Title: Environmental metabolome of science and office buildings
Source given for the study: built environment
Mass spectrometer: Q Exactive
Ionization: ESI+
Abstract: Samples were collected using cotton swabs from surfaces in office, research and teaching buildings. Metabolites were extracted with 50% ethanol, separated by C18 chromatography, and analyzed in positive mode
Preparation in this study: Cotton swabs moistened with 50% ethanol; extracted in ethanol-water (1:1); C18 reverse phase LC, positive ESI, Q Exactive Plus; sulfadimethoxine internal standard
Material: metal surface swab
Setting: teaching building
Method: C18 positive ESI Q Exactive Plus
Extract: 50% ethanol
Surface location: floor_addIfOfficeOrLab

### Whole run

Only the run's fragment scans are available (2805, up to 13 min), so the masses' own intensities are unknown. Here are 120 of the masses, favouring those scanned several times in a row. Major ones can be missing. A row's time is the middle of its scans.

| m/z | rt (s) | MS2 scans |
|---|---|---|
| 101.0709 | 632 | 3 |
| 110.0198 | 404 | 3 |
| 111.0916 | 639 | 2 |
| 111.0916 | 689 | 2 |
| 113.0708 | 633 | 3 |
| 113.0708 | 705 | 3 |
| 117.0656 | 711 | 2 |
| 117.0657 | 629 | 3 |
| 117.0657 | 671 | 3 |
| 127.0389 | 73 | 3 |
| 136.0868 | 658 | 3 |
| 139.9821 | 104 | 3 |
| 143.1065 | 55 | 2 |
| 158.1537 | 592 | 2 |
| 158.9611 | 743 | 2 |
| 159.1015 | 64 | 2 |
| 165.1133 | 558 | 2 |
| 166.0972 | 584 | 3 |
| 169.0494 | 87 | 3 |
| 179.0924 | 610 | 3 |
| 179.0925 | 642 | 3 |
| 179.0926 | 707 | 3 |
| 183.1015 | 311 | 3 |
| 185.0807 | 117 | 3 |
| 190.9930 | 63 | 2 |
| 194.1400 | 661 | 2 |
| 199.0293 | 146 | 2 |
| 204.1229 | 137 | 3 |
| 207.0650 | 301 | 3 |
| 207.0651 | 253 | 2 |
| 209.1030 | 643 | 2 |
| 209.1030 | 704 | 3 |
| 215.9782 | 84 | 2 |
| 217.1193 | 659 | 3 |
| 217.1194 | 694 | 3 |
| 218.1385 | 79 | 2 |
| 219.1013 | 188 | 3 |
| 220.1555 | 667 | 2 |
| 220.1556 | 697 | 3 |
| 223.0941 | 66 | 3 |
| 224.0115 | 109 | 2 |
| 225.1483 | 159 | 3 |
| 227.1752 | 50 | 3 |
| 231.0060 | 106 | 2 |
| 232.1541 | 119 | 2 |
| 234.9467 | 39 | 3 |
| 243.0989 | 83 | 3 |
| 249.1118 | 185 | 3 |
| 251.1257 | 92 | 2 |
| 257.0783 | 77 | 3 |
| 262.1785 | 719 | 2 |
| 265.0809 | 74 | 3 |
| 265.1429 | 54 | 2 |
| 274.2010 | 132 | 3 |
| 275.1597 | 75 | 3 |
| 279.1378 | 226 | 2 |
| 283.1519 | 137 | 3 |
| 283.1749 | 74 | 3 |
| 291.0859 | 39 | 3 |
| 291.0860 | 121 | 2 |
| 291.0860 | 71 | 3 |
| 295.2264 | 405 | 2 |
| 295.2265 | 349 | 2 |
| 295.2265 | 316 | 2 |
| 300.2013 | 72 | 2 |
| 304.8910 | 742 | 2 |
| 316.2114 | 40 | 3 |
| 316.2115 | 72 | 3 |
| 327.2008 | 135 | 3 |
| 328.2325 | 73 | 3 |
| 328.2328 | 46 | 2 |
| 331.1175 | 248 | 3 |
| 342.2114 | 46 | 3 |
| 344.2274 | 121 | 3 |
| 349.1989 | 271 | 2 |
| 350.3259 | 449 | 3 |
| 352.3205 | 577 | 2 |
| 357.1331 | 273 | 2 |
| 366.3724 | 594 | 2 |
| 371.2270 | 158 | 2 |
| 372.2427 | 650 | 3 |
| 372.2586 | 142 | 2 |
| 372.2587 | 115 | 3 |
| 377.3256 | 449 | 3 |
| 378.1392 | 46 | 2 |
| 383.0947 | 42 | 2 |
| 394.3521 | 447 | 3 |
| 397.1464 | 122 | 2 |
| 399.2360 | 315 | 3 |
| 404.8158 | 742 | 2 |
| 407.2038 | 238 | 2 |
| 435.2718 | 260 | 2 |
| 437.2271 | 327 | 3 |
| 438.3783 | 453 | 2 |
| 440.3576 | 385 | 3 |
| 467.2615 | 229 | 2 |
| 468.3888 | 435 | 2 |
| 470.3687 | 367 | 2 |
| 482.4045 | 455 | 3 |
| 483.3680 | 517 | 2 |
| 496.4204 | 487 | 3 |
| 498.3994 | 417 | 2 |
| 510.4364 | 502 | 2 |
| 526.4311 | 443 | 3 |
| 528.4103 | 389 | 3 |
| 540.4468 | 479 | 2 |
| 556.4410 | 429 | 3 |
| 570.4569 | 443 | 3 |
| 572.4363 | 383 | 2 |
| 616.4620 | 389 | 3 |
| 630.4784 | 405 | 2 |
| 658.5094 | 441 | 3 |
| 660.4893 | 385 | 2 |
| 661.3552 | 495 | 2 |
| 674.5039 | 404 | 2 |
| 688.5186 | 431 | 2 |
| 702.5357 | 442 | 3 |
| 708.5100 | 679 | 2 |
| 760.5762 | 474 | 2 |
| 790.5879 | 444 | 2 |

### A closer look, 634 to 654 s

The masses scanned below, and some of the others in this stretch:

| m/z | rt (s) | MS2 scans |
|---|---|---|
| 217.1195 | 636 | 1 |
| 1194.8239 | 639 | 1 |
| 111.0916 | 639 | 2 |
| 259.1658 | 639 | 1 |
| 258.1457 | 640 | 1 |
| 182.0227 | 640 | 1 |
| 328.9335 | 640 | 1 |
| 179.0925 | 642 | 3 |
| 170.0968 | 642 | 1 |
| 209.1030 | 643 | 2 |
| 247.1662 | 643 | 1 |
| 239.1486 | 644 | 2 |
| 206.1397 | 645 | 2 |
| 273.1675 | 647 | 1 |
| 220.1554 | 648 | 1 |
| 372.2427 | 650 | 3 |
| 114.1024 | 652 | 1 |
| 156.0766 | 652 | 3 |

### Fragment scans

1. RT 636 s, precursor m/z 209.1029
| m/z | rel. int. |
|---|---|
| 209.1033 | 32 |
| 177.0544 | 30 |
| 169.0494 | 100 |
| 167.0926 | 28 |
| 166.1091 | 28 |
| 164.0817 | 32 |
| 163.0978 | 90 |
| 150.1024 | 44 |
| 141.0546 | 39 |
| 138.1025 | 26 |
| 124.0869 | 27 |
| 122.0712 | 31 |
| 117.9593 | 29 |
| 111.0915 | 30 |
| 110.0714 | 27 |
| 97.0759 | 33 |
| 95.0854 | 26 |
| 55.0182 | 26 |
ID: C9H13N4O2+; most likely C9H12N4O2 as [M+H]+. No structure assigned. This scan alone may not settle the call. Confidence 0.73.
Peak assignments: 55.0182: C3H3O+; 95.0854: C7H11+; 97.0759: C5H9N2+; 110.0714: C5H8N3+; 111.0915: C6H11N2+; 122.0712: C6H8N3+; 124.0869: C6H10N3+; 138.1025: C7H12N3+; 150.1024: C8H12N3+; 163.0978: C8H11N4+; 164.0817: C8H10N3O+; 167.0926: C7H11N4O+; 209.1033: C9H13N4O2+ (precursor)

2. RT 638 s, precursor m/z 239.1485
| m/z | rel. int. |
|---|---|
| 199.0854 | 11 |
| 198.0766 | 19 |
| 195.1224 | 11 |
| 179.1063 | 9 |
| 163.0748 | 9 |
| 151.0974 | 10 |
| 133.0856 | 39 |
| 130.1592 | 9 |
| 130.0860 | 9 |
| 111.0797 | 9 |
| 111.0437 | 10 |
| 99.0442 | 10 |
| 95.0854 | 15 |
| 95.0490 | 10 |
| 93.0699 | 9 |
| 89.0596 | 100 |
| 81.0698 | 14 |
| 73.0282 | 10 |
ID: [M+H]+ of C10H22O6; a weak lead is pentaethylene glycol, OCCOCCOCCOCCOCCO or something close to it. Confidence 0.58.
Peak assignments: 73.0282: C3H5O2+; 81.0698: C6H9+; 89.0596: C4H9O2+; 93.0699: C7H9+; 95.0490: C6H7O+; 95.0854: C7H11+; 99.0442: C5H7O2+; 111.0437: C6H7O2+; 111.0797: C7H11O+; 133.0856: C6H13O3+; 195.1224: C8H19O5+
Structure candidates for C10H22O6 [M+H]+, most likely first: pentaethylene glycol, OCCOCCOCCOCCOCCO: 43%; something else: 57%

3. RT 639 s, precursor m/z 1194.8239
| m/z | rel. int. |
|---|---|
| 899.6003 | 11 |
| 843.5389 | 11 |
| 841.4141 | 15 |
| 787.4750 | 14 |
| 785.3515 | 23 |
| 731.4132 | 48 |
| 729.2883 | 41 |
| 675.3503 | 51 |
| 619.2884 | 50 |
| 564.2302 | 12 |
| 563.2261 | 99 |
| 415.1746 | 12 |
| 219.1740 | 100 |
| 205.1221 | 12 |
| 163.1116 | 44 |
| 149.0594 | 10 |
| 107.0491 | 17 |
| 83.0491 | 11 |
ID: Small ions: 163.1116 C11H15O+, 107.0491 C7H7O+, 83.0491 C5H7O+.

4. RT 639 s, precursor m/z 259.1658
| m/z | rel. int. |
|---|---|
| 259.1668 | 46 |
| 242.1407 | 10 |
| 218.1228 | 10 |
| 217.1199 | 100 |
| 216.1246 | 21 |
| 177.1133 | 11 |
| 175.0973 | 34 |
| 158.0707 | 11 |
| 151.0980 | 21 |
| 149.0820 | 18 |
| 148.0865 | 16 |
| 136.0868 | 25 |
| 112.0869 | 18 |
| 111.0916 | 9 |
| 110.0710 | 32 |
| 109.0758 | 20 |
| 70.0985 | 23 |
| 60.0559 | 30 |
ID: Ion formula probably C13H19N6+. Another ion of the same compound would help confirm this. Confidence 0.57.
Peak assignments: 109.0758: C6H9N2+; 110.0710: C5H8N3+; 111.0916: C6H11N2+; 112.0869: C5H10N3+; 136.0868: C7H10N3+; 148.0865: C8H10N3+; 149.0820: C7H9N4+; 151.0980: C7H11N4+; 158.0707: C9H8N3+; 175.0973: C9H11N4+; 216.1246: C11H14N5+; 217.1199: C10H13N6+; 242.1407: C13H16N5+; 259.1668: C13H19N6+ (precursor)

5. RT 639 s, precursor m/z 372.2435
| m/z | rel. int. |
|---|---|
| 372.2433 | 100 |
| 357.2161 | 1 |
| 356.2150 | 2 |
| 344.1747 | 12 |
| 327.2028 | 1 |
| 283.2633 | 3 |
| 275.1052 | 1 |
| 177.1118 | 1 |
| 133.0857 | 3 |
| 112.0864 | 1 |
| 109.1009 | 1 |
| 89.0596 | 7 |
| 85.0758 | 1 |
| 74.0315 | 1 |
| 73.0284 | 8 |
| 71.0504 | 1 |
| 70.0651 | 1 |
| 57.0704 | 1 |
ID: Ion formula probably C25H30N3+.

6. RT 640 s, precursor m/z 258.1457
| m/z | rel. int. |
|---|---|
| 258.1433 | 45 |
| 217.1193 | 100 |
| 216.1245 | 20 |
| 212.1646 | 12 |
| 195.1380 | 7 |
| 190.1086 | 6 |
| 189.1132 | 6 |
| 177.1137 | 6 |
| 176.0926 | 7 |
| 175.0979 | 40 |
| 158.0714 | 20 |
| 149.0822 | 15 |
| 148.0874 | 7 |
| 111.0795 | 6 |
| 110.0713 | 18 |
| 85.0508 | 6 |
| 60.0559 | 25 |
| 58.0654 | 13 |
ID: Ion formula probably C12H16N7+. Another ion of the same compound would help confirm this. Confidence 0.84.
Peak assignments: 58.0654: C3H8N+; 110.0713: C5H8N3+; 148.0874: C8H10N3+; 149.0822: C7H9N4+; 158.0714: C9H8N3+; 175.0979: C9H11N4+; 176.0926: C8H10N5+; 189.1132: C10H13N4+; 190.1086: C9H12N5+; 216.1245: C11H14N5+; 217.1193: C10H13N6+; 258.1433: C12H16N7+ (precursor)

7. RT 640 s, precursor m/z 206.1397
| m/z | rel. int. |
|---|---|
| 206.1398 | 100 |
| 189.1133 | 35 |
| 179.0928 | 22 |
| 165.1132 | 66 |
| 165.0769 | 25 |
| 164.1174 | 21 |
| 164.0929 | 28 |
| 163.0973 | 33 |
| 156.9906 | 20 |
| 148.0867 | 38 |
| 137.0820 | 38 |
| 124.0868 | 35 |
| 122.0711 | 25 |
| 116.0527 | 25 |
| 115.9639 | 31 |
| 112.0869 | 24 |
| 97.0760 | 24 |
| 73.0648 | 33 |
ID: Ion formula probably C10H16N5+. Confidence 0.88.
Peak assignments: 97.0760: C5H9N2+; 112.0869: C5H10N3+; 122.0711: C6H8N3+; 124.0868: C6H10N3+; 137.0820: C6H9N4+; 148.0867: C8H10N3+; 163.0973: C8H11N4+; 164.0929: C7H10N5+; 164.1174: C9H14N3+; 165.1132: C8H13N4+; 189.1133: C10H13N4+; 206.1398: C10H16N5+ (precursor)

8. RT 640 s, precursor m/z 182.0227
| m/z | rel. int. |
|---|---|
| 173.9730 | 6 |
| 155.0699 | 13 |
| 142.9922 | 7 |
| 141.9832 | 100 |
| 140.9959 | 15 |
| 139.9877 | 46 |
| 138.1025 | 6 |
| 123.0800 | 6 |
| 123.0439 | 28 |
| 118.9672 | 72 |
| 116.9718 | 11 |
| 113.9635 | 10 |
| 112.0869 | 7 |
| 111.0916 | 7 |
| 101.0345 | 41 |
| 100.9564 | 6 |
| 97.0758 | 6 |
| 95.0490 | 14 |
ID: Small ions: 101.0345 C3H5N2O2+.

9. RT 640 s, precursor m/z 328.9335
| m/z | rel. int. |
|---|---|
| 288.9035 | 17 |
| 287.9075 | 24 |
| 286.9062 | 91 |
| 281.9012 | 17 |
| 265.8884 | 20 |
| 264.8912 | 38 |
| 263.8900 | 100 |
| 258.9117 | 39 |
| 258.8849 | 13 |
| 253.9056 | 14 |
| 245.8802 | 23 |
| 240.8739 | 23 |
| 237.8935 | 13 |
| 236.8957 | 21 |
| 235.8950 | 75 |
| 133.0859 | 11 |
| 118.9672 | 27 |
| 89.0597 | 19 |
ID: Reads as inorganic or metal-containing ion. Confidence 0.80.

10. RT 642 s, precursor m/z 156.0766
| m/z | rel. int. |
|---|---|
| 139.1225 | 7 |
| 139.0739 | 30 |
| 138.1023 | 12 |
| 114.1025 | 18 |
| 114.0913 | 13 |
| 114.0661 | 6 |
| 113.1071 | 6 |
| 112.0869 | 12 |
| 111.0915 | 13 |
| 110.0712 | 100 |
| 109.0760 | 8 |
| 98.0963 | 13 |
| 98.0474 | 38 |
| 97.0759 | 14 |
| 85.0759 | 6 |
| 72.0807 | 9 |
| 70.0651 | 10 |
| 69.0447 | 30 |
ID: Likely histidine, NC(Cc1c[nH]cn1)C(=O)O (C6H9N3O2, [M+H]+). Confidence 0.76.
Peak assignments: 69.0447: C3H5N2+; 70.0651: C4H8N+; 72.0807: C4H10N+; 85.0759: C4H9N2+; 97.0759: C5H9N2+; 110.0712: C5H8N3+ histidine immonium; 112.0869: C5H10N3+; 114.0661: C4H8N3O+; 139.0739: C6H9N3O+•
Structure candidates for C6H9N3O2 [M+H]+, most likely first: histidine, NC(Cc1c[nH]cn1)C(=O)O: 76%; something else: 24%

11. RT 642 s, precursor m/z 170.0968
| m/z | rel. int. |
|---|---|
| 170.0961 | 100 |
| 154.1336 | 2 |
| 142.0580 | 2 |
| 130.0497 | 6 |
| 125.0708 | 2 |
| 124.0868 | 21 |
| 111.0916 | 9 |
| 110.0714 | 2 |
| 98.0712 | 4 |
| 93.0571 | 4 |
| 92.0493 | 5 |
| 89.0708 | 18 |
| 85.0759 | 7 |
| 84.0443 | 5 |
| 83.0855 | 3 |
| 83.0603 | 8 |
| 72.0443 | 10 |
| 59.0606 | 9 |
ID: Ion formula probably C12H12N+.

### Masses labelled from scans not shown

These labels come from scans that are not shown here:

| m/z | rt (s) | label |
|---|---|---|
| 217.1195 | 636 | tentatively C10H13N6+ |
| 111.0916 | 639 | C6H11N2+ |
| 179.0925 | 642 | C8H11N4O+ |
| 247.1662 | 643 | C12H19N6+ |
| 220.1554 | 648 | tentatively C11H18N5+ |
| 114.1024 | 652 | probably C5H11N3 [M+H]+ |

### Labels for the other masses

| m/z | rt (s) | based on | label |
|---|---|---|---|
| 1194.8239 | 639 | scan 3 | unassigned |
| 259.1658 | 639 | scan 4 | tentatively C13H19N6+ |
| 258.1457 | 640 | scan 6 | tentatively C12H16N7+ |
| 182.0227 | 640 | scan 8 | unassigned |
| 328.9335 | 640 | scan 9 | probably an inorganic or metal-containing ion |
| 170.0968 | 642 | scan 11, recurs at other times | tentatively C12H12N+ (perhaps background, or a peak's tail) |
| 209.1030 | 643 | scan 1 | probably C9H12N4O2 [M+H]+ |
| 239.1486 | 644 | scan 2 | tentatively pentaethylene glycol or an isomer, C10H22O6 [M+H]+, usually a lab contaminant |
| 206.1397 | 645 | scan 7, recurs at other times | tentatively C10H16N5+ (perhaps background, or a peak's tail) |
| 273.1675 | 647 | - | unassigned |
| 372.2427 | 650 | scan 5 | tentatively C25H30N3+ |
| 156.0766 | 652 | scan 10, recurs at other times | likely histidine, C6H9N3O2 [M+H]+ (perhaps background, or a peak's tail) |